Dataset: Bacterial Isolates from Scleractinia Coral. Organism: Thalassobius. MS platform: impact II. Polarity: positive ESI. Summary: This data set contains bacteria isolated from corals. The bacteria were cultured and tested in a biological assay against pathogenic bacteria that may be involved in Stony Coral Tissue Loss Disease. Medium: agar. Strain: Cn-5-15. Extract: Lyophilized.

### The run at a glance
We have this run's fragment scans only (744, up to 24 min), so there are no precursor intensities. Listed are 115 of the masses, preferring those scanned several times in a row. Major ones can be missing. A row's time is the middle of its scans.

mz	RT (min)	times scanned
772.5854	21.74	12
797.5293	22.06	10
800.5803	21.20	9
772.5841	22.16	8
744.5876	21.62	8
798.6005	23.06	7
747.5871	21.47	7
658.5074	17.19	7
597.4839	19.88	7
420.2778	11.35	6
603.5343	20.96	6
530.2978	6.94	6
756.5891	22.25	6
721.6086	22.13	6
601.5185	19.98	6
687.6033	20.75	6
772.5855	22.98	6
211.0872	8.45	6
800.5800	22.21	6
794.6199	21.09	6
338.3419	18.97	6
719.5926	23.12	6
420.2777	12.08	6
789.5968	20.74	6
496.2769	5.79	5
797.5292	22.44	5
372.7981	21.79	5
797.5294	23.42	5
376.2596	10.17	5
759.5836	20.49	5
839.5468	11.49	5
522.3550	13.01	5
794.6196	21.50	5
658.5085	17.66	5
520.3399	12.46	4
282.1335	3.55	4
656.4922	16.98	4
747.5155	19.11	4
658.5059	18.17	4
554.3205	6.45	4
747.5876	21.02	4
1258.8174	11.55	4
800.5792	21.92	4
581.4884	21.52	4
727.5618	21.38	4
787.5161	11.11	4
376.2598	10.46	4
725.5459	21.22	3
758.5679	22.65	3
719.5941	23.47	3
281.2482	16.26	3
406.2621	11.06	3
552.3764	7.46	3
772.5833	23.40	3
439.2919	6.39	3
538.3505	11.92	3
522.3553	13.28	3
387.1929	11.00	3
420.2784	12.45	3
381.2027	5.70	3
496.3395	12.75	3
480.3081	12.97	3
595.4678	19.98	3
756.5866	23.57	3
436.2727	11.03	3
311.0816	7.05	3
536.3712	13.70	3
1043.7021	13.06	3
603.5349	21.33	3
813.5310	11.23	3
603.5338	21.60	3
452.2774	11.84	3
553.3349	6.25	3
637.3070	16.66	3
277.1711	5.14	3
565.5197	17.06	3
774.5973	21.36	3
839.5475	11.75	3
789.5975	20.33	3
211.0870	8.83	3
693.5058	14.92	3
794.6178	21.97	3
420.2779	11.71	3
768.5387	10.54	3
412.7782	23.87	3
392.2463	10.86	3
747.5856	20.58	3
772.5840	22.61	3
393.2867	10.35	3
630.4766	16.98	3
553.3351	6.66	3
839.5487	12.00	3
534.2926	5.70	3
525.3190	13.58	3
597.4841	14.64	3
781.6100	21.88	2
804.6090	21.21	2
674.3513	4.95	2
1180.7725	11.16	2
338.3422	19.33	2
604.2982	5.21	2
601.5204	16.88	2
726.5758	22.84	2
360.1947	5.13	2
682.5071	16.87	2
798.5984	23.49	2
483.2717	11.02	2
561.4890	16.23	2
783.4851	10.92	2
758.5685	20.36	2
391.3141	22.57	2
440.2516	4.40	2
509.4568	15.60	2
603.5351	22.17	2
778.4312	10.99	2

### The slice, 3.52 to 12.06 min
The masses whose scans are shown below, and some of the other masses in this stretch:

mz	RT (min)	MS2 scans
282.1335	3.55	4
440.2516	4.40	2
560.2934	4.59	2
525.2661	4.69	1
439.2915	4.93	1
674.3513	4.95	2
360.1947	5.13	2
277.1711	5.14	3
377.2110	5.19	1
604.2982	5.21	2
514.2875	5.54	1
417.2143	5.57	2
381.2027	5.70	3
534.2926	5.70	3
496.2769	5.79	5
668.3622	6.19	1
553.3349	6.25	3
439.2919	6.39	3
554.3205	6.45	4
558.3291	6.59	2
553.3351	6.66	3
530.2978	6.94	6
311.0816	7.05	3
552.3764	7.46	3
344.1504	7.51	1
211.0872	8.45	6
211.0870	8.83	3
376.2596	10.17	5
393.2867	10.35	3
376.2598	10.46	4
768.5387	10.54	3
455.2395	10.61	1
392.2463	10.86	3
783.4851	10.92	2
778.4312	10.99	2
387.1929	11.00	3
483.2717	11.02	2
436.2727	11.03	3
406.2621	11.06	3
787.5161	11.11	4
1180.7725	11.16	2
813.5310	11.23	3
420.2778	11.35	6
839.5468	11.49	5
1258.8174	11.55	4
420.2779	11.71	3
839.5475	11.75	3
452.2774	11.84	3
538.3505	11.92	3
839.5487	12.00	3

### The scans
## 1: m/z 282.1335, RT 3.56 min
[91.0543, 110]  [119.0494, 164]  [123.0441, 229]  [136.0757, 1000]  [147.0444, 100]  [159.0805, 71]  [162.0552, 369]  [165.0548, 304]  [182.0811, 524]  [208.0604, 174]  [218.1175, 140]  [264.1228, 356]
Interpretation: Level 3: related to the [M+H]+ ion of 3-hydroxyundecanoyl tyrosine, CCCCCCCCC(O)CC(=O)NC(Cc1ccc(O)cc1)C(=O)O, with -C6H12 (-84.0939 Da). Formula C14H19NO5, [M+H]+. Most simply C6H12 fewer (shorter chain), position undetermined. The formula is firmer than the structure.
Assigned peaks:
- m/z 91.0543 C7H7+
- m/z 119.0494 C8H7O+
- m/z 123.0441 C7H7O2+
- m/z 136.0757 C8H10NO+
- m/z 147.0444 C9H7O2+
- m/z 162.0552 C9H8NO2+
- m/z 165.0548 C9H9O3+
- m/z 182.0811 C9H12NO3+
- m/z 208.0604 C10H10NO4+ loss of C4H10O
- m/z 218.1175 C13H16NO2+ loss of CH2O2 + H2O
- m/z 264.1228 C14H18NO4+ loss of H2O

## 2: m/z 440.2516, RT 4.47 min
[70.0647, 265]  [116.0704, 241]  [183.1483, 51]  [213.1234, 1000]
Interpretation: Ion C20H34N5O6+, likely [M+H]+ of C20H33N5O6; structure open. Class: Polypeptides.
Assigned peaks:
- m/z 70.0647 C4H8N+
- m/z 116.0704 C5H10NO2+
- m/z 213.1234 C10H17N2O3+

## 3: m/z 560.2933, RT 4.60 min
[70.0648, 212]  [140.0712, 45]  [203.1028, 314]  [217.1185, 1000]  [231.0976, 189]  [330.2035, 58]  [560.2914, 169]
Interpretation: Ion C24H42N5O10+, likely [M+H]+ of C24H41N5O10; structure open. Class: Polypeptides.
Structure candidates for C24H41N5O10 [M+H]+, most likely first:
- CCC(C)C(NC(=O)C(CCC(=O)O)NC(=O)C(N)C(C)O)C(=O)N1CCCC1C(=O)NC(C(=O)O)C(C)O (in silico) (12%)
- CC(C)CC(NC(=O)C(CCC(=O)O)NC(=O)C(N)C(C)O)C(=O)N1CCCC1C(=O)NC(C(=O)O)C(C)O (in silico) (7%)
- not listed (81%)
Assigned peaks:
- m/z 70.0648 C4H8N+
- m/z 140.0712 C7H10NO2+
- m/z 203.1028 C8H15N2O4+
- m/z 217.1185 C9H17N2O4+
- m/z 231.0976 C9H15N2O5+
- m/z 330.2035 C15H28N3O5+
- m/z 560.2914 C24H42N5O10+ precursor

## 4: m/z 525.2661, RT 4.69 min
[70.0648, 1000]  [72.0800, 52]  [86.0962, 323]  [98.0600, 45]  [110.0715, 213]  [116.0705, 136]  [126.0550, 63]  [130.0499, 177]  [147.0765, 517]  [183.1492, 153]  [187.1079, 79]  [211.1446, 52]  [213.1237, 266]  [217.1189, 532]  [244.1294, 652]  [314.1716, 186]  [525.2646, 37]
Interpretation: Ion C23H37N6O8+, likely [M+H]+ of C23H36N6O8; structure open. Class: Polypeptides.
Assigned peaks:
- m/z 70.0648 C4H8N+
- m/z 72.0800 C4H10N+
- m/z 86.0962 C5H12N+
- m/z 98.0600 C5H8NO+
- m/z 110.0715 C5H8N3+
- m/z 116.0705 C5H10NO2+
- m/z 126.0550 C6H8NO2+
- m/z 130.0499 C5H8NO3+
- m/z 147.0765 C5H11N2O3+
- m/z 183.1492 C10H19N2O+
- m/z 187.1079 C8H15N2O3+
- m/z 211.1446 C11H19N2O2+
- m/z 213.1237 C10H17N2O3+
- m/z 244.1294 C10H18N3O4+
- m/z 314.1716 C14H24N3O5+
- m/z 525.2646 C23H37N6O8+ precursor

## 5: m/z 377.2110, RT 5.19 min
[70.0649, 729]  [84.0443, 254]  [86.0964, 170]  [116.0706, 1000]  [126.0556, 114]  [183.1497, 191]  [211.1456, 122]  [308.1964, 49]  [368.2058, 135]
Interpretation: Low-mass fragments fit 126.0556 C6H8NO2+, 116.0706 C5H10NO2+, 86.0964 C5H12N+, 84.0443 C4H6NO+, 70.0649 C4H8N+. Formula: undetermined. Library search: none.

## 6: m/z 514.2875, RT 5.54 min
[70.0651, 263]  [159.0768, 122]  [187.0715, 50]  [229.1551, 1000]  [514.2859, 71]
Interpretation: The ion is C23H40N5O8+.
Assigned peaks:
- m/z 70.0651 C4H8N+
- m/z 159.0768 C6H11N2O3+
- m/z 187.0715 C7H11N2O4+
- m/z 229.1551 C11H21N2O3+
- m/z 514.2859 C23H40N5O8+ precursor

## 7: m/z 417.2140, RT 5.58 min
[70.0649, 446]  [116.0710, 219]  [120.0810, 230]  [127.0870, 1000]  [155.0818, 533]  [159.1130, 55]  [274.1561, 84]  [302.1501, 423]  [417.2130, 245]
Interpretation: Ion C21H29N4O5+, likely [M+H]+ of C21H28N4O5; structure open. Class: Polypeptides.
Structure candidates for C21H28N4O5 [M+H]+, most likely first:
- NCC(=O)N1CCCC1C(=O)NC(Cc1ccccc1)C(=O)N1CCCC1C(=O)O (in silico) (21%)
- not listed (79%)
Assigned peaks:
- m/z 70.0649 C4H8N+
- m/z 116.0710 C5H10NO2+
- m/z 120.0810 C8H10N+
- m/z 127.0870 C6H11N2O+
- m/z 155.0818 C7H11N2O2+
- m/z 159.1130 C7H15N2O2+
- m/z 274.1561 C15H20N3O2+
- m/z 302.1501 C16H20N3O3+
- m/z 417.2130 C21H29N4O5+ precursor

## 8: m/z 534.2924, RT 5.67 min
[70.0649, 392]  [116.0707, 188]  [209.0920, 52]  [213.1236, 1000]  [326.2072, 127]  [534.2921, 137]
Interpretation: Ion C26H40N5O7+, likely [M+H]+ of C26H39N5O7; structure open.
Assigned peaks:
- m/z 70.0649 C4H8N+
- m/z 116.0707 C5H10NO2+
- m/z 209.0920 C10H13N2O3+
- m/z 213.1236 C10H17N2O3+
- m/z 326.2072 C16H28N3O4+
- m/z 534.2921 C26H40N5O7+ precursor

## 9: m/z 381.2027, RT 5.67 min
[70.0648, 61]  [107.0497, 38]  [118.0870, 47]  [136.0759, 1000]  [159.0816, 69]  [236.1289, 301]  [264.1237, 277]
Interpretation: Ion C19H29N2O6+, likely [M+H]+ of C19H28N2O6; structure open. Class: Carboxylic acids and derivatives.
Assigned peaks:
- m/z 70.0648 C4H8N+
- m/z 118.0870 C5H12NO2+
- m/z 136.0759 C8H10NO+
- m/z 236.1289 C13H18NO3+
- m/z 264.1237 C14H18NO4+

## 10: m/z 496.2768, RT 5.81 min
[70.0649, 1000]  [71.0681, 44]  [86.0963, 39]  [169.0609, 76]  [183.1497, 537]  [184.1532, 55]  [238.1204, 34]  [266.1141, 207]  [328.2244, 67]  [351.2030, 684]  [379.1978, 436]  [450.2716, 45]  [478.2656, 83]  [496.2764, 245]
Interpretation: Ion C23H38N5O7+, likely [M+H]+ of C23H37N5O7; structure open. Class: Polypeptides.
Structure candidates for C23H37N5O7 [M+H]+, most likely first:
- CCC(C)C(NC(=O)C1CCCN1C(=O)CNC(=O)C1CCC(=O)N1)C(=O)NC(C(=O)O)C(C)C (in silico) (8%)
- CC(C)CC(NC(=O)C1CCCN1C(=O)CNC(=O)C1CCC(=O)N1)C(=O)NC(C(=O)O)C(C)C (in silico) (6%)
- not listed (86%)
Assigned peaks:
- m/z 70.0649 C4H8N+
- m/z 169.0609 C7H9N2O3+
- m/z 183.1497 C10H19N2O+
- m/z 266.1141 C12H16N3O4+
- m/z 351.2030 C17H27N4O4+
- m/z 379.1978 C18H27N4O5+
- m/z 450.2716 C22H36N5O5+ loss of CH2O2
- m/z 478.2656 C23H36N5O6+ loss of H2O
- m/z 496.2764 C23H38N5O7+ precursor

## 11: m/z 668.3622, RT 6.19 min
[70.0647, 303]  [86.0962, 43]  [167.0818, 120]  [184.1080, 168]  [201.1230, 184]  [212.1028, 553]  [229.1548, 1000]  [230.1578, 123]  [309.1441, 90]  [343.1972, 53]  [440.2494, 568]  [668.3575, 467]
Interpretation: Ion C30H50N7O10+, likely [M+H]+ of C30H49N7O10; structure open.
Assigned peaks:
- m/z 70.0647 C4H8N+
- m/z 86.0962 C5H12N+
- m/z 167.0818 C8H11N2O2+
- m/z 184.1080 C8H14N3O2+
- m/z 201.1230 C9H17N2O3+
- m/z 212.1028 C9H14N3O3+
- m/z 229.1548 C11H21N2O3+
- m/z 309.1441 C15H21N2O5+
- m/z 668.3575 C30H50N7O10+ precursor

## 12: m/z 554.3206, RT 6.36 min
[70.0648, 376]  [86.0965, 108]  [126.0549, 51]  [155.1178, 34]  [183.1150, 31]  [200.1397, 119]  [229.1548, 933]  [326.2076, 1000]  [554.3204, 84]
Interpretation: Ion C26H44N5O8+, likely [M+H]+ of C26H43N5O8; structure open. Class: Polypeptides.
Structure candidates for C26H43N5O8 [M+H]+, most likely first:
- CCC(C)C(NC(=O)C1CCCN1C(=O)C1CCCN1C(=O)C(NC(=O)C(N)CC(=O)O)C(C)CC)C(=O)O (in silico) (11%)
- not listed (89%)
Assigned peaks:
- m/z 70.0648 C4H8N+
- m/z 86.0965 C5H12N+
- m/z 126.0549 C6H8NO2+
- m/z 200.1397 C9H18N3O2+
- m/z 229.1548 C11H21N2O3+
- m/z 326.2076 C16H28N3O4+
- m/z 554.3204 C26H44N5O8+ precursor

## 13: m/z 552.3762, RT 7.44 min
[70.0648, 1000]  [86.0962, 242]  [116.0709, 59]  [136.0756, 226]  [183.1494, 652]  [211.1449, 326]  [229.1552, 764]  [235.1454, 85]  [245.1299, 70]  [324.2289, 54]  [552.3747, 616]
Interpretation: Ion C28H50N5O6+, likely [M+H]+ of C28H49N5O6; structure open. Class: Carboxylic acids and derivatives.
Structure candidates for C28H49N5O6 [M+H]+, most likely first:
- CC(C)CC(N)C(=O)N1CCCC1C(=O)NC(CC(C)C)C(=O)N1CCCC1C(=O)NC(CC(C)C)C(=O)O (23%)
- CCC(C)C(N)C(=O)N1CCCC1C(=O)NC(C(=O)N1CCCC1C(=O)NC(C(=O)O)C(C)CC)C(C)CC (in silico) (8%)
- not listed (69%)
Assigned peaks:
- m/z 70.0648 C4H8N+
- m/z 86.0962 C5H12N+
- m/z 116.0709 C5H10NO2+
- m/z 136.0756 C8H10NO+
- m/z 183.1494 C10H19N2O+
- m/z 211.1449 C11H19N2O2+
- m/z 229.1552 C11H21N2O3+
- m/z 235.1454 C13H19N2O2+
- m/z 324.2289 C17H30N3O3+
- m/z 552.3747 C28H50N5O6+ precursor

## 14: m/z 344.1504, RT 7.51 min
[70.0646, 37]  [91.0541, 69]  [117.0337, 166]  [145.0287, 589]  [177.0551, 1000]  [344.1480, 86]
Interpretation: The ion is C19H22NO5+. Class: Cinnamic acids and derivatives.
Assigned peaks:
- m/z 91.0541 C7H7+
- m/z 117.0337 C8H5O+
- m/z 145.0287 C9H5O2+
- m/z 177.0551 C10H9O3+
- m/z 344.1480 C19H22NO5+ precursor

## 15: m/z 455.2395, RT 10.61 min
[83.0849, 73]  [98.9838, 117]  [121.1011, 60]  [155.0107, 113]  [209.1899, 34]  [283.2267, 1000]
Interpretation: Lipid LPG 14:1 (C20H39O9P, [M+H]+); chains and positions are not fixed.
Assigned peaks:
- m/z 83.0849 C6H11+
- m/z 98.9838 H4O4P+
- m/z 121.1011 C9H13+
- m/z 155.0107 C3H8O5P+
- m/z 283.2267 C17H31O3+

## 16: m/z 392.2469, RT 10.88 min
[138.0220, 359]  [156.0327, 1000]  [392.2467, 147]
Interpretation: The ion is C19H38NO5S+.
Assigned peaks:
- m/z 138.0220 C3H8NO3S+
- m/z 156.0327 C3H10NO4S+
- m/z 392.2467 C19H38NO5S+ precursor

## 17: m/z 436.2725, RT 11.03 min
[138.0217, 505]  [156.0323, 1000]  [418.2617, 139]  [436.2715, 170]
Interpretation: Ion formula probably C21H42NO6S+.
Assigned peaks:
- m/z 138.0217 C3H8NO3S+
- m/z 156.0323 C3H10NO4S+
- m/z 418.2617 C21H40NO5S+ loss of H2O
- m/z 436.2715 C21H42NO6S+ precursor

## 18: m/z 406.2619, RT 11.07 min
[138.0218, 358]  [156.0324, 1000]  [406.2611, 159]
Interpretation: Ion formula probably C20H40NO5S+.
Assigned peaks:
- m/z 138.0218 C3H8NO3S+
- m/z 156.0324 C3H10NO4S+
- m/z 406.2611 C20H40NO5S+ precursor

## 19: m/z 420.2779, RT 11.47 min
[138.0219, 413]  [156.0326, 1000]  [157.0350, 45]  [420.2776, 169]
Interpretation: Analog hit: FA 18:1 amide of taurine | [M+H]+ | delta +30.0106 | +CH2O. Likely C21H41NO5S, observed as [M+H]+. The link is tentative.
Assigned peaks:
- m/z 138.0219 C3H8NO3S+
- m/z 156.0326 C3H10NO4S+
- m/z 420.2776 C21H42NO5S+ precursor

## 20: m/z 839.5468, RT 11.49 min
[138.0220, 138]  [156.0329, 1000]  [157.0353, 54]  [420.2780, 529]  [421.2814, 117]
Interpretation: Ion formula probably C42H83N2O10S2+.
Assigned peaks:
- m/z 138.0220 C3H8NO3S+
- m/z 156.0329 C3H10NO4S+
- m/z 420.2780 C21H42NO5S+

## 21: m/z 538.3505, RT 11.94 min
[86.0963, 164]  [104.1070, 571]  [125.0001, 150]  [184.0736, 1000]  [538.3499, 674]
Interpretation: Lipid LPC 18:1;O (C26H52NO8P, [M+H]+); chains and positions are not fixed.
Assigned peaks:
- m/z 86.0963 C5H12N+
- m/z 104.1070 C5H14NO+
- m/z 125.0001 C2H6O4P+
- m/z 184.0736 C5H15NO4P+
- m/z 538.3499 C26H53NO8P+ precursor

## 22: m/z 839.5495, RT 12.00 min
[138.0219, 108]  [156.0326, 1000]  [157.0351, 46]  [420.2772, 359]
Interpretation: Ion formula probably C42H83N2O10S2+.
Structure candidates for C21H41NO5S [2M+H]+, most likely first:
- CCCCCCCCC=CCCCCCCCC(=O)NCC(O)CS(=O)(=O)O (in silico) (12%)
- not listed (88%)
Assigned peaks:
- m/z 138.0219 C3H8NO3S+
- m/z 156.0326 C3H10NO4S+

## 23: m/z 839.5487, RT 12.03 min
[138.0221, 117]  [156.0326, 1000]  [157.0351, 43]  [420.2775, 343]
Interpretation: Ion formula probably C42H83N2O10S2+.
Structure candidates for C21H41NO5S [2M+H]+, most likely first:
- CCCCCCCCC=CCCCCCCCC(=O)NCC(O)CS(=O)(=O)O (in silico) (12%)
- not listed (88%)
Assigned peaks:
- m/z 138.0221 C3H8NO3S+
- m/z 156.0326 C3H10NO4S+

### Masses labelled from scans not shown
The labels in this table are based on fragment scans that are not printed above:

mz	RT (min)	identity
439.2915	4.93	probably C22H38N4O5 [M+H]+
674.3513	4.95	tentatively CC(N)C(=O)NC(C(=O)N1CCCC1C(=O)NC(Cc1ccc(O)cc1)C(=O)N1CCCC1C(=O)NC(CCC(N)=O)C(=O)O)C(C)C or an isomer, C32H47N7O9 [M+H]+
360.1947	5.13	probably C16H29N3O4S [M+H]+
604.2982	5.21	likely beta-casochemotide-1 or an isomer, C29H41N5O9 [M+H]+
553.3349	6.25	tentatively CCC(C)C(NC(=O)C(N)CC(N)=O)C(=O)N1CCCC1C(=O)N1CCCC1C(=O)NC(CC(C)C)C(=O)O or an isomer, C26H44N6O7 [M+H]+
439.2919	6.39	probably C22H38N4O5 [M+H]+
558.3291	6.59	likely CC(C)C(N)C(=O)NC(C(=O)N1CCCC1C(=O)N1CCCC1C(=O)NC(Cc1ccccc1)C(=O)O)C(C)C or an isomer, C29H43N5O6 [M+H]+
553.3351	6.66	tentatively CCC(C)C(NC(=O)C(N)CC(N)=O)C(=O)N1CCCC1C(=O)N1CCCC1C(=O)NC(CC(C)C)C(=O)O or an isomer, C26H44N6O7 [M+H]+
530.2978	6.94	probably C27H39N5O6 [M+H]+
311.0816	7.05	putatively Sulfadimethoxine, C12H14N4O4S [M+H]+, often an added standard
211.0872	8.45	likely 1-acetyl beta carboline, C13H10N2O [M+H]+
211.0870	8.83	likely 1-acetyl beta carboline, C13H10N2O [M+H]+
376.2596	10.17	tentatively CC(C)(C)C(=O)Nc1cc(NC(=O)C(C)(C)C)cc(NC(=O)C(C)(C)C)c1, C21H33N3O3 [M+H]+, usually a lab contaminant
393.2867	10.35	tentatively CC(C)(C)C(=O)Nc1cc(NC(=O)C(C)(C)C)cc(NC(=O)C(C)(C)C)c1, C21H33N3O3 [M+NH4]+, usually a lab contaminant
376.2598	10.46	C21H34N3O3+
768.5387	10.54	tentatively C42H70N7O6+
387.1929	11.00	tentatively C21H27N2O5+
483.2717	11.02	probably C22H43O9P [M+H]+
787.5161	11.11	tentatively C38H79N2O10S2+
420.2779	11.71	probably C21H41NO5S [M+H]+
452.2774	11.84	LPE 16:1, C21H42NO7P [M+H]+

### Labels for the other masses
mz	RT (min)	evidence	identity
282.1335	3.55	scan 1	probably C14H19NO5 [M+H]+
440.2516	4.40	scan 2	probably C20H33N5O6 [M+H]+
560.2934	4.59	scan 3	probably C24H41N5O10 [M+H]+
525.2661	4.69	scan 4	probably C23H36N6O8 [M+H]+
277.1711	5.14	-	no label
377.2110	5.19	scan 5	no label
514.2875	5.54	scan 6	C23H40N5O8+
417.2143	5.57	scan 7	probably C21H28N4O5 [M+H]+
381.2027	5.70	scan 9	probably C19H28N2O6 [M+H]+
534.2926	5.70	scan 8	probably C26H39N5O7 [M+H]+
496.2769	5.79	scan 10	probably C23H37N5O7 [M+H]+
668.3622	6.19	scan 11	probably C30H49N7O10 [M+H]+
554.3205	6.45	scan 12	probably C26H43N5O8 [M+H]+
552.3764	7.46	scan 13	probably C28H49N5O6 [M+H]+
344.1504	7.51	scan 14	C19H22NO5+
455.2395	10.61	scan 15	LPG 14:1, C20H39O9P [M+H]+
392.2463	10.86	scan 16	C19H38NO5S+
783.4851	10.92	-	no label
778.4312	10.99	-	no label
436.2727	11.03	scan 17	tentatively C21H42NO6S+
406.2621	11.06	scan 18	tentatively C20H40NO5S+
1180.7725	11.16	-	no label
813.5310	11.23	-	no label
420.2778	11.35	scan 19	probably C21H41NO5S [M+H]+
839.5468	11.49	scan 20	tentatively C42H83N2O10S2+
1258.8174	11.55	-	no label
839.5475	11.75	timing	probably [2M+H]+ of the molecule that gives 420.2779 (C21H41NO5S)
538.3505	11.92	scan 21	LPC 18:1;O, C26H52NO8P [M+H]+
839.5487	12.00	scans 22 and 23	tentatively C42H83N2O10S2+

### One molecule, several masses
- At 11.71 min, 2 masses probably come from one molecule, C21H41NO5S: 420.2779 [M+H]+ and 839.5475 [2M+H]+.